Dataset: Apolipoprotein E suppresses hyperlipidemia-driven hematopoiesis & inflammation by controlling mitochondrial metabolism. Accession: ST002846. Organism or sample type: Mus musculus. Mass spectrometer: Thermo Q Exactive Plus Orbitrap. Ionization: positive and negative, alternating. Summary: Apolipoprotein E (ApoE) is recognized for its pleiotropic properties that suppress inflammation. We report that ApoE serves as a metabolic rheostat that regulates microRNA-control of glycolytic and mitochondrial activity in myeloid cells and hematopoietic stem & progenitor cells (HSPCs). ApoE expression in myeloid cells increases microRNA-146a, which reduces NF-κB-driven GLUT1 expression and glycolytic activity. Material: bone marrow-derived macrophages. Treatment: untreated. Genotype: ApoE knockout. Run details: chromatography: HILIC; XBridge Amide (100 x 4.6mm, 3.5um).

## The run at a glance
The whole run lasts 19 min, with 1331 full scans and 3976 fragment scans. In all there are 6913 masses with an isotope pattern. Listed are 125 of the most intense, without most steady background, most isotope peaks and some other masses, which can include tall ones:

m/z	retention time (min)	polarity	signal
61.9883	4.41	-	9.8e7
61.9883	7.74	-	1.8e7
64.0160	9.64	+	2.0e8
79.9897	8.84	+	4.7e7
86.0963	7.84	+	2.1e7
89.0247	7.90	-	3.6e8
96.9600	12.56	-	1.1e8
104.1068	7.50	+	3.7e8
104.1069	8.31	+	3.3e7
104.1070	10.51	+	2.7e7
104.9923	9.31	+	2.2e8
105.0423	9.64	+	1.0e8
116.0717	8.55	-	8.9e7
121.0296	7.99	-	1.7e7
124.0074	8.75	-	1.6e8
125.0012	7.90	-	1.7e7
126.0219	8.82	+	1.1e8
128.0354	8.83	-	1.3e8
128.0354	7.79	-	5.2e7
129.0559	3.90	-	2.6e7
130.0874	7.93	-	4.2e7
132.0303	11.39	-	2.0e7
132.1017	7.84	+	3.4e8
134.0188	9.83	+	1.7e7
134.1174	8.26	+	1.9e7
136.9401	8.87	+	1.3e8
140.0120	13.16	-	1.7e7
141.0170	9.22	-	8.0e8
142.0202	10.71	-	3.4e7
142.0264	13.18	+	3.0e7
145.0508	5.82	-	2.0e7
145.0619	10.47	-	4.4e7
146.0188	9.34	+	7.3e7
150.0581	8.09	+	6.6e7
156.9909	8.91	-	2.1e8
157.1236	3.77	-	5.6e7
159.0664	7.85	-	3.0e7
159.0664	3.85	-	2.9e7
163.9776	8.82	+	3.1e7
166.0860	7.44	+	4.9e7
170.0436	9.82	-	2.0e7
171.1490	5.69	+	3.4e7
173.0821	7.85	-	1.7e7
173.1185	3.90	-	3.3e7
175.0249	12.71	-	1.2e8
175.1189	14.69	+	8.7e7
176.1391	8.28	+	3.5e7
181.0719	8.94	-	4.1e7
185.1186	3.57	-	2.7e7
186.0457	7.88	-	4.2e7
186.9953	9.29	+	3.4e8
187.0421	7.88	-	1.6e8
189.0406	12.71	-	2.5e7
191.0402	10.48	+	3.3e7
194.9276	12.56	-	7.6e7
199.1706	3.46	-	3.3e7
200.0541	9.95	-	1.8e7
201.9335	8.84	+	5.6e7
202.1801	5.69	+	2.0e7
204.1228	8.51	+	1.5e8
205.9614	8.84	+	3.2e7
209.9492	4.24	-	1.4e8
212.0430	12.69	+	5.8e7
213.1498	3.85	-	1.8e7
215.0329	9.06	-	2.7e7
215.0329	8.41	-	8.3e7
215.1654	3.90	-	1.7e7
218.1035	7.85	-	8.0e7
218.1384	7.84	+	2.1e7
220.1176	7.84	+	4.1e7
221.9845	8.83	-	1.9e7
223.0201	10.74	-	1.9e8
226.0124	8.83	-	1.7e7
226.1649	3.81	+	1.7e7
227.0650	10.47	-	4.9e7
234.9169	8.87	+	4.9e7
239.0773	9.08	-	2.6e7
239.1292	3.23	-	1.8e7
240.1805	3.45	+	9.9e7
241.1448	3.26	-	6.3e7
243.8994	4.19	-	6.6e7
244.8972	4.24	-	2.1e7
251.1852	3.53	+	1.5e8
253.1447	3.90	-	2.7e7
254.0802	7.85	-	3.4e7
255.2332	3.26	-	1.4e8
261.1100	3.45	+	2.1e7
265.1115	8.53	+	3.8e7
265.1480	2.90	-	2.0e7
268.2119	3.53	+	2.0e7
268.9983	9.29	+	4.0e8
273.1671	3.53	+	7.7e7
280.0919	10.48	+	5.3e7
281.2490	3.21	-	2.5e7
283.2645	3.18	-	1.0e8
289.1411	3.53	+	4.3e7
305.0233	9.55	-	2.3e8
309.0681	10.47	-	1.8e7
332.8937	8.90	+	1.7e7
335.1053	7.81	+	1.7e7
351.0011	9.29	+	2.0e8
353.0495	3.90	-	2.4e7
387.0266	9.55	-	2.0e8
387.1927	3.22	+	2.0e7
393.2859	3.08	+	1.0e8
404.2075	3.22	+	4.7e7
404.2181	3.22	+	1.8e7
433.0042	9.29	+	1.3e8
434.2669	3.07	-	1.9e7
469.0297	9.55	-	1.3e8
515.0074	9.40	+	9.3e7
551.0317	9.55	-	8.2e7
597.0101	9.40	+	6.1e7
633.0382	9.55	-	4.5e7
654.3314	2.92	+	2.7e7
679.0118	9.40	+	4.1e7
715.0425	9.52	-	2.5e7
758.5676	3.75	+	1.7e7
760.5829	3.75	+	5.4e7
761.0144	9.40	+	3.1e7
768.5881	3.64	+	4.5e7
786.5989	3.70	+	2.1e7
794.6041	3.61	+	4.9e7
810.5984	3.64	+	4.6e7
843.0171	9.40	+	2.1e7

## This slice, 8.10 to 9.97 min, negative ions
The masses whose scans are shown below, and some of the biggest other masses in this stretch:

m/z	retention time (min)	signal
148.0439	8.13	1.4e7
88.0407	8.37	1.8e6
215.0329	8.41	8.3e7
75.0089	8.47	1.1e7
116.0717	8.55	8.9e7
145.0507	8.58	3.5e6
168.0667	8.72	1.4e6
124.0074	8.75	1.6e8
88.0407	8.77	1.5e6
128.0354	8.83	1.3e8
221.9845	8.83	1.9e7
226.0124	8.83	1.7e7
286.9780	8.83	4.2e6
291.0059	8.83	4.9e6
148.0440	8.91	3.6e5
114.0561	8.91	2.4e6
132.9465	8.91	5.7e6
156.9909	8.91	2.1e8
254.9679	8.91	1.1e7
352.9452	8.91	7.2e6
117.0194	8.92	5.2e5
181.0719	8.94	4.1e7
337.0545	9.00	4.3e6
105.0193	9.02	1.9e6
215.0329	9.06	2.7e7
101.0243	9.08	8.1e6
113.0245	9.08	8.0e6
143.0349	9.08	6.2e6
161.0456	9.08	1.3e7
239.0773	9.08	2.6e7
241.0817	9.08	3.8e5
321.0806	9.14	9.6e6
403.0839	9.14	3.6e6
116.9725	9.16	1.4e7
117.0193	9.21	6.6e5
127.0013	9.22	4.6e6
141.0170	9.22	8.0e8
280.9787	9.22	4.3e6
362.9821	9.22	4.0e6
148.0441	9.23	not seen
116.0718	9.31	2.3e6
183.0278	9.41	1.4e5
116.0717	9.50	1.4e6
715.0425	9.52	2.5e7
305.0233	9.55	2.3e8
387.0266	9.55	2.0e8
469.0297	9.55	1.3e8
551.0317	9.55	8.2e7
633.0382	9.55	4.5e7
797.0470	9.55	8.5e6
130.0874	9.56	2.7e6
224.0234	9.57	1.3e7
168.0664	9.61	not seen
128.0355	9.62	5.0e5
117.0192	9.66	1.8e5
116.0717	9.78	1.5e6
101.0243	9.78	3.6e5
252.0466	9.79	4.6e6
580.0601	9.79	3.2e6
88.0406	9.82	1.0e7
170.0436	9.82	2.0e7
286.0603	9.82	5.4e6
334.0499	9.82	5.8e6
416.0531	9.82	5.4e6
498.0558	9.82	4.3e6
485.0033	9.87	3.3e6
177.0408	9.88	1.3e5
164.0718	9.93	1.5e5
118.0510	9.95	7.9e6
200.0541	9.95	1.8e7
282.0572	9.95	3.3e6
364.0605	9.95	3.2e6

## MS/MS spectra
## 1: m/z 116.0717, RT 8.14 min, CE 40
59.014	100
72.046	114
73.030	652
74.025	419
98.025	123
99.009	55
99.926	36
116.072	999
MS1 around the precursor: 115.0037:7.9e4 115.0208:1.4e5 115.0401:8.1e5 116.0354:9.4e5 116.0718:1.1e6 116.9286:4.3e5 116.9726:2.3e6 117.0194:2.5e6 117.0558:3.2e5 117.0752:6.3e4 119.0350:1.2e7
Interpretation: Ion formula C5H10NO2-; adduct and structure open. Confidence 1.00. Likely class: Carboxylic acids and derivatives.
Peaks: 116.072 = C5H10NO2- (precursor); 74.025 = C2H4NO2- loss of C3H6; 73.030 = C3H5O2- loss of C2H5N; 72.046 = C3H6NO- loss of C2H4O; 59.014 = C2H3O2- loss of C3H7N

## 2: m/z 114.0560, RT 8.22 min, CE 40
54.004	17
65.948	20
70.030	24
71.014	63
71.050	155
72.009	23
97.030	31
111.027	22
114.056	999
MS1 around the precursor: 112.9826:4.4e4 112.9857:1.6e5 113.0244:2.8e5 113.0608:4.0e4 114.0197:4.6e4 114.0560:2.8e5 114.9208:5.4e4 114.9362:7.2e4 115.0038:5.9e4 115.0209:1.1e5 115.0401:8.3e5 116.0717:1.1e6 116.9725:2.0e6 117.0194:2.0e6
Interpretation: Likely formula C5H9NO2 ([M-H]-, ion C5H8NO2-). Confidence 0.95.
Peaks: 114.056 = C5H8NO2- (precursor); 97.030 = C5H5O2- loss of NH3; 72.009 = C2H2NO2- loss of C3H6; 71.050 = C4H7O- loss of HNCO; 71.014 = C3H3O2- loss of C2H5N; 70.030 = C3H4NO- loss of C2H4O

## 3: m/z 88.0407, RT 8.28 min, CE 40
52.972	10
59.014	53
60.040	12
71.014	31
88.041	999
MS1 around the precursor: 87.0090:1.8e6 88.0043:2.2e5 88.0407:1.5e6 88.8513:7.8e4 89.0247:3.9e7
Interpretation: Likely formula C3H7NO2 ([M-H]-, ion C3H6NO2-). Confidence 0.91.
Peaks: 88.041 = C3H6NO2- (precursor); 71.014 = C3H3O2- loss of NH3; 59.014 = C2H3O2- loss of CH3N

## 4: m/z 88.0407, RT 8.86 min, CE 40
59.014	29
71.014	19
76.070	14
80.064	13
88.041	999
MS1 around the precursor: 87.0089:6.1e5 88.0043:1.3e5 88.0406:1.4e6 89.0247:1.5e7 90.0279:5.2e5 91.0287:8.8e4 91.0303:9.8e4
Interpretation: Likely formula C3H7NO2 ([M-H]-, ion C3H6NO2-). Confidence 0.94.
Peaks: 88.041 = C3H6NO2- (precursor); 71.014 = C3H3O2- loss of NH3; 59.014 = C2H3O2- loss of CH3N
Structure candidates for C3H7NO2 [M-H]-, most likely first: beta-Alanine, NCCC(=O)O: 0.41; Alanine, CC(N)C(=O)O: 0.04; something else: 0.55

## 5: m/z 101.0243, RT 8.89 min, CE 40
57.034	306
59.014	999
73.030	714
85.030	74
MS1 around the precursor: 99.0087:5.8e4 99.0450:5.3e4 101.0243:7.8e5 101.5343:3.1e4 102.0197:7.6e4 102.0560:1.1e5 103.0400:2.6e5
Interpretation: Ion formula C4H5O3-; adduct and structure open. Possibly formed in the source. Confidence 1.00.
Peaks: 73.030 = C3H5O2- loss of CO; 59.014 = C2H3O2- loss of C2H2O; 57.034 = C3H5O- loss of CO2

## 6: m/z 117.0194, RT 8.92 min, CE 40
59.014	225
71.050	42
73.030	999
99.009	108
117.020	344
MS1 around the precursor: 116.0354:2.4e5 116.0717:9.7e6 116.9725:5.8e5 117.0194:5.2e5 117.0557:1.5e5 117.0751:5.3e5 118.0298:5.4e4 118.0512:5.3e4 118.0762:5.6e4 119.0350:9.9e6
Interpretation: Ion formula C4H5O4-; adduct and structure open. Confidence 1.00.
Peaks: 117.020 = C4H5O4- (precursor); 99.009 = C4H3O3- loss of H2O; 73.030 = C3H5O2- loss of CO2; 59.014 = C2H3O2- loss of C2H2O2

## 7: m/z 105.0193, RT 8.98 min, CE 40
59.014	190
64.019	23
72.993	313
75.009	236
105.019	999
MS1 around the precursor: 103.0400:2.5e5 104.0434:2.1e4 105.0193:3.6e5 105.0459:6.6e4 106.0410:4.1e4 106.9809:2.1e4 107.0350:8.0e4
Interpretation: Ion formula C3H5O4-; adduct and structure open. Confidence 1.00.
Peaks: 105.019 = C3H5O4- (precursor); 75.009 = C2H3O3- loss of CH2O; 72.993 = C2HO3- loss of CH4O; 59.014 = C2H3O2- loss of CH2O2

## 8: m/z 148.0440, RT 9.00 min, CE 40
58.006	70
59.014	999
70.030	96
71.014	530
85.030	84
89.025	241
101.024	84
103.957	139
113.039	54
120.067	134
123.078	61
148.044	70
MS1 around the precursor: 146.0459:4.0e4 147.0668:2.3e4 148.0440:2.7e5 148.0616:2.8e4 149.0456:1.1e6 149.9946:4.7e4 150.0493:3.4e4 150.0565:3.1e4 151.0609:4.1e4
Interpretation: Small ions: 71.014 C3H3O2-, 70.030 C3H4NO-, 59.014 C2H3O2-.

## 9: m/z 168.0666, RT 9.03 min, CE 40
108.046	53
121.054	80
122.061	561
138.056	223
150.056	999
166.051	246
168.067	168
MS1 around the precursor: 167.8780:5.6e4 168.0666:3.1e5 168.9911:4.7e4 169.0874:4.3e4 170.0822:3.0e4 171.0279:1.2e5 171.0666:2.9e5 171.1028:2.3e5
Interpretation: Putatively pyridoxine (C8H11NO3, [M-H]-): Cc1ncc(CO)c(CO)c1O. Class: Pyridines and derivatives.
Peaks: 168.067 = C8H10NO3- (precursor); 150.056 = C8H8NO2- loss of H2O; 138.056 = C7H8NO2- loss of CH2O; 122.061 = C7H8NO- loss of CH2O2; 108.046 = C6H6NO- loss of C2H4O2

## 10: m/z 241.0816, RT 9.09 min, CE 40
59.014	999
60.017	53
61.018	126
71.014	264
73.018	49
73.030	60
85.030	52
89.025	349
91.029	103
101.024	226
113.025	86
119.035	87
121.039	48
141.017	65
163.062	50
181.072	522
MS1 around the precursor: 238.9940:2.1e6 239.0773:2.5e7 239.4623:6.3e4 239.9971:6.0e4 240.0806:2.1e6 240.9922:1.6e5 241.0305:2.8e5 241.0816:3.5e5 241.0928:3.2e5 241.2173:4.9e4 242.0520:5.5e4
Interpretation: Small ions: 113.025 C5H5O3-, 101.024 C4H5O3-, 89.025 C3H5O3-, 85.030 C4H5O2-, 73.030 C3H5O2-, 71.014 C3H3O2-, 59.014 C2H3O2-. Commonly read as 89.025 (lactate), though other structures fit. The spectrum may be mixed.

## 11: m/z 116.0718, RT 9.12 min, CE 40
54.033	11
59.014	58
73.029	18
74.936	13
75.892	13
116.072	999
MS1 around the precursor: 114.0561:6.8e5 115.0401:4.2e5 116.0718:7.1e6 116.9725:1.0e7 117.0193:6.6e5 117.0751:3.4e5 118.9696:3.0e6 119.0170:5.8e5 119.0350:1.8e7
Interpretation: Ion formula C5H10NO2-; adduct and structure open. Confidence 0.99.
Peaks: 116.072 = C5H10NO2- (precursor); 73.029 = C3H5O2- loss of C2H5N; 59.014 = C2H3O2- loss of C3H7N

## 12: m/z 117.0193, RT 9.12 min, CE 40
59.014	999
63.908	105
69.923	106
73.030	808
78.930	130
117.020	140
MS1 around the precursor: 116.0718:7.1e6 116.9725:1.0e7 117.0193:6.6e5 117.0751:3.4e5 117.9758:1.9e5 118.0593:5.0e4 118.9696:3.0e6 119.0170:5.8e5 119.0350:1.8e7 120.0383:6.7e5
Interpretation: Ion formula C4H5O4-; adduct and structure open. Confidence 1.00.
Peaks: 117.020 = C4H5O4- (precursor); 73.030 = C3H5O2- loss of CO2; 59.014 = C2H3O2- loss of C2H2O2

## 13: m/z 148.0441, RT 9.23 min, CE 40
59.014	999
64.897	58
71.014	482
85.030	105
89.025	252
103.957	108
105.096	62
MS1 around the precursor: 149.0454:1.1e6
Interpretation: Likely formula C5H11NO2S ([M-H]-, ion C5H10NO2S-). Confidence 0.98.
Peaks: 85.030 = C4H5O2- loss of CH5NS; 71.014 = C3H3O2- loss of C2H7NS; 59.014 = C2H3O2- loss of C3H7NS
Structure candidates for C5H11NO2S [M-H]-, most likely first: Methionine, CSCCC(N)C(=O)O: 0.38; 1-aci-nitro-omega-(methylsulfanyl)alkane, CSCCCC=[N+]([O-])O: 0.05; something else: 0.57

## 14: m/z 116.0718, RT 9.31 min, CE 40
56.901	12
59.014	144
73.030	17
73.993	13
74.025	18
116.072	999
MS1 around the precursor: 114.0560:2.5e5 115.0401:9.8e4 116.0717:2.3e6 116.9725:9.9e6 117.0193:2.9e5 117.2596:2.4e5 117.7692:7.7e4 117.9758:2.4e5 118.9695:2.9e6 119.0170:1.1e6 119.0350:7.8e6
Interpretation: Ion formula C5H10NO2-; adduct and structure open. Confidence 1.00. Likely class: Carboxylic acids and derivatives.
Peaks: 116.072 = C5H10NO2- (precursor); 74.025 = C2H4NO2- loss of C3H6; 73.030 = C3H5O2- loss of C2H5N; 59.014 = C2H3O2- loss of C3H7N

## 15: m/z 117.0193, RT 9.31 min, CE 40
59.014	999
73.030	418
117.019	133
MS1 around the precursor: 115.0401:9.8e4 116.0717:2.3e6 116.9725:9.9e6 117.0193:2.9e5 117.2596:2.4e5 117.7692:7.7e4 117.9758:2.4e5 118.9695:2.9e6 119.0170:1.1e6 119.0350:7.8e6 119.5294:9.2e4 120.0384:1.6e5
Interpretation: Ion formula C4H5O4-; adduct and structure open. Confidence 0.98.
Peaks: 117.019 = C4H5O4- (precursor); 73.030 = C3H5O2- loss of CO2; 59.014 = C2H3O2- loss of C2H2O2

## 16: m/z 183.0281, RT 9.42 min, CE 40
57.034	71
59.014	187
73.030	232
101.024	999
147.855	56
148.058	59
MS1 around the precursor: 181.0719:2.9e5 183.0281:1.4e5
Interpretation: Small ions: 101.024 C4H5O3-, 73.030 C3H5O2-, 59.014 C2H3O2-, 57.034 C3H5O-.

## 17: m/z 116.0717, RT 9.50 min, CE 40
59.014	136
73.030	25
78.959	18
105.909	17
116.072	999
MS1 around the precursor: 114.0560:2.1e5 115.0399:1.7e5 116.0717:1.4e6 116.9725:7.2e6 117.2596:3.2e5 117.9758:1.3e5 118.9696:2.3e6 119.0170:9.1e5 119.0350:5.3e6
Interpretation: Ion formula C5H10NO2-; adduct and structure open. Confidence 0.99.
Peaks: 116.072 = C5H10NO2- (precursor); 73.030 = C3H5O2- loss of C2H5N; 59.014 = C2H3O2- loss of C3H7N

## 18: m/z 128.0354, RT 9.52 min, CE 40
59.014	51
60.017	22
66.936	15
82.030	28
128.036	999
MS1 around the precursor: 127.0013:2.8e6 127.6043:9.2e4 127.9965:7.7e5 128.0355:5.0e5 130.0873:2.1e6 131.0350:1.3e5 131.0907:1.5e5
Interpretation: Ion formula C5H6NO3-; adduct and structure open. Confidence 0.99.
Peaks: 128.036 = C5H6NO3- (precursor); 82.030 = C4H4NO- loss of CH2O2; 59.014 = C2H3O2- loss of C3H3NO

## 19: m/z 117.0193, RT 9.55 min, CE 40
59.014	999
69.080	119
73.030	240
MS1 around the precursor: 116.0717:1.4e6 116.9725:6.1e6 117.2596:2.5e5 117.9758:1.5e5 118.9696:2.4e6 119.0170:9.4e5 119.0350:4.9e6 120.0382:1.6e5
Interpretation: Ion formula C4H5O4-; adduct and structure open. Confidence 0.99.
Peaks: 73.030 = C3H5O2- loss of CO2; 59.014 = C2H3O2- loss of C2H2O2

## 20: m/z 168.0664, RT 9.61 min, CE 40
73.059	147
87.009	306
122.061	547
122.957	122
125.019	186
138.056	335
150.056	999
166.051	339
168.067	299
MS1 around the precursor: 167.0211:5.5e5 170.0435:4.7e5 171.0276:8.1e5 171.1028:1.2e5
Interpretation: Ion formula C8H10NO3-; adduct and structure open. Confidence 0.92.
Peaks: 168.067 = C8H10NO3- (precursor); 150.056 = C8H8NO2- loss of H2O; 138.056 = C7H8NO2- loss of CH2O; 122.061 = C7H8NO- loss of CH2O2; 87.009 = C3H3O3- loss of C5H7N

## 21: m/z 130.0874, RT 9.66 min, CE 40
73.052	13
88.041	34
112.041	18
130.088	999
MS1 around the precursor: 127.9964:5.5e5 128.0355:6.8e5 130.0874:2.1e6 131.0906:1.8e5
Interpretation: Ion formula C6H12NO2-; adduct and structure open. Confidence 0.99.
Peaks: 130.088 = C6H12NO2- (precursor); 88.041 = C3H6NO2- loss of C3H6

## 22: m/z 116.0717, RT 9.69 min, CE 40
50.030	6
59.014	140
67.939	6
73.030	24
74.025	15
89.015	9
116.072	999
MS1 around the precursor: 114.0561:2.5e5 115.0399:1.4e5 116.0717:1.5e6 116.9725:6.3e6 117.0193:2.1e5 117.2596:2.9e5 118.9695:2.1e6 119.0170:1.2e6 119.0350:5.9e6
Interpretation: Ion formula C5H10NO2-; adduct and structure open. Confidence 1.00. Likely class: Carboxylic acids and derivatives.
Peaks: 116.072 = C5H10NO2- (precursor); 74.025 = C2H4NO2- loss of C3H6; 73.030 = C3H5O2- loss of C2H5N; 59.014 = C2H3O2- loss of C3H7N

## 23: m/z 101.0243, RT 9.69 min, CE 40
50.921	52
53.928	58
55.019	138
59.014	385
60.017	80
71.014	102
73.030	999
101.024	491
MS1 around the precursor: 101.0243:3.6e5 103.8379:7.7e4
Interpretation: Ion formula C4H5O3-; adduct and structure open. Confidence 1.00.
Peaks: 101.024 = C4H5O3- (precursor); 73.030 = C3H5O2- loss of CO; 71.014 = C3H3O2- loss of CH2O; 59.014 = C2H3O2- loss of C2H2O; 55.019 = C3H3O- loss of CH2O2

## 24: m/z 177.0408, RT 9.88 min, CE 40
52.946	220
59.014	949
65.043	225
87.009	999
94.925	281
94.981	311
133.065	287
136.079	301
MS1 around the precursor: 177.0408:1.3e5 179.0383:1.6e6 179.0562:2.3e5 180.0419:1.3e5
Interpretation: Likely formula C6H10O6 ([M-H]-, ion C6H9O6-). This scan alone may not settle the call. Confidence 0.91.
Peaks: 87.009 = C3H3O3- loss of C3H6O3; 59.014 = C2H3O2-
Structure candidates for C6H10O6 [M-H]-, most likely first: Glucosone, O=CC(=O)C(O)C(O)C(O)CO: 0.29; 2-keto-3-deoxy-d-gluconic acid, O=C(O)C(=O)CC(O)C(O)CO: 0.14; 6-dehydro-glucose, O=CC1OC(O)C(O)C(O)C1O: 0.07; 3-keto-galactose, O=C1C(O)C(O)OC(CO)C1O: 0.05; something else: 0.45

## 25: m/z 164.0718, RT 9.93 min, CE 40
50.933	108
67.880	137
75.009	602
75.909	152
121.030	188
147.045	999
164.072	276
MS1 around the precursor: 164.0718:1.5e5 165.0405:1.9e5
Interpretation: Tentatively Phenylalanine, NC(Cc1ccccc1)C(=O)O (C9H11NO2, [M-H]-). Confidence 0.62.
Peaks: 164.072 = C9H10NO2- (precursor); 147.045 = C9H7O2- loss of NH3; 121.030 = C7H5O2- loss of C2H5N
Structure candidates for C9H11NO2 [M-H]-, most likely first: Phenylalanine, NC(Cc1ccccc1)C(=O)O: 0.62; 3-amino-3,4-dihydro-2H-chromen-7-ol, NC1COc2cc(O)ccc2C1: 0.08; something else: 0.30

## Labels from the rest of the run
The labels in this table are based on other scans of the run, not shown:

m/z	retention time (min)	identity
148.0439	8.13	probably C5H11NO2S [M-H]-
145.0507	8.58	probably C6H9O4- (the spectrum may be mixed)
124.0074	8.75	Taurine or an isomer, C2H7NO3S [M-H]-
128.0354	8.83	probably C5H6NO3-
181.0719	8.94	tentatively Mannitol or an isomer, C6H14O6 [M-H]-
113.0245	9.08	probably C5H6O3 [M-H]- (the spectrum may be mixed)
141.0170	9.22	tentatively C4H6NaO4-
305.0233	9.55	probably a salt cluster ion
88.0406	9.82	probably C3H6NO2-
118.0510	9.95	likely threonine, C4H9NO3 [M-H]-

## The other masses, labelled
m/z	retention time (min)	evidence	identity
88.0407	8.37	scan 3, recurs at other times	probably C3H7NO2 [M-H]- (perhaps background, or a peak's tail)
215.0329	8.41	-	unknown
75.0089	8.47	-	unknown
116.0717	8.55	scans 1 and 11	C5H10NO2-
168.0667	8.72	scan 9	putatively pyridoxine, C8H11NO3 [M-H]-
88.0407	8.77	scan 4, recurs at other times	probably C3H7NO2 [M-H]- (perhaps background, or a peak's tail)
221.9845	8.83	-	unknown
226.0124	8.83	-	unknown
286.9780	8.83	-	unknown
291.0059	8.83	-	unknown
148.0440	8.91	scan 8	unknown
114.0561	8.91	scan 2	probably C5H9NO2 [M-H]-
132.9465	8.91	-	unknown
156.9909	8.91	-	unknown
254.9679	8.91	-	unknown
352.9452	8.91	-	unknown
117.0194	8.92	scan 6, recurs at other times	C4H5O4- (perhaps background, or a peak's tail)
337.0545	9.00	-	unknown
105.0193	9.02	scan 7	C3H5O4-
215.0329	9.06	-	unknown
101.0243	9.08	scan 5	C4H5O3-
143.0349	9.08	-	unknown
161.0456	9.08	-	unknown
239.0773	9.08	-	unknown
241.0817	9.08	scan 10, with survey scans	probably an isotope peak of 239.0773
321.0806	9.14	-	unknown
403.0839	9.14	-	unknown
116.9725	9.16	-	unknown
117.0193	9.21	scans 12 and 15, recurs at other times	C4H5O4- (perhaps background, or a peak's tail)
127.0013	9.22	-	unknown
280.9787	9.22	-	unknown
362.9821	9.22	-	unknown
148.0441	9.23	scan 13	probably C5H11NO2S [M-H]- (not in the survey scan, so doubtful)
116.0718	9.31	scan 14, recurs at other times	C5H10NO2- (perhaps background, or a peak's tail)
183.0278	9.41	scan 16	unknown
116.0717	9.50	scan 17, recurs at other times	C5H10NO2- (perhaps background, or a peak's tail)
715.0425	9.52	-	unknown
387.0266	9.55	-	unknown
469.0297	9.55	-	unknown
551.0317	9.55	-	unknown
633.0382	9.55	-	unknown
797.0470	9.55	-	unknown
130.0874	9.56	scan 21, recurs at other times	C6H12NO2- (perhaps background, or a peak's tail)
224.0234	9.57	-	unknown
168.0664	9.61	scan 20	C8H10NO3- (not in the survey scan, so doubtful)
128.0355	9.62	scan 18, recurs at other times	C5H6NO3- (perhaps background, or a peak's tail)
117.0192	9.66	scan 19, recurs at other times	C4H5O4- (perhaps background, or a peak's tail)
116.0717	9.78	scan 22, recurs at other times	C5H10NO2- (perhaps background, or a peak's tail)
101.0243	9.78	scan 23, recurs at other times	C4H5O3- (perhaps background, or a peak's tail)
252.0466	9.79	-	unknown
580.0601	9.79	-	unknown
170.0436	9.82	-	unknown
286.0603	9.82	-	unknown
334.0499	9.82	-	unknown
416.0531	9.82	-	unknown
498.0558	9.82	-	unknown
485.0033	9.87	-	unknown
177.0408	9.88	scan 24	probably C6H10O6 [M-H]-
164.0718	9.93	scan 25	tentatively Phenylalanine, C9H11NO2 [M-H]-
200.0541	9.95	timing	probably [M-H+CH3COONa]- of the molecule that gives 118.0510 (likely threonine)
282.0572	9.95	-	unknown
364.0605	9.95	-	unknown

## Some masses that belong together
- At 9.95 min, 2 masses probably come from one molecule, likely threonine (C4H9NO3): 118.0510 [M-H]- and 200.0541 [M-H+CH3COONa]-.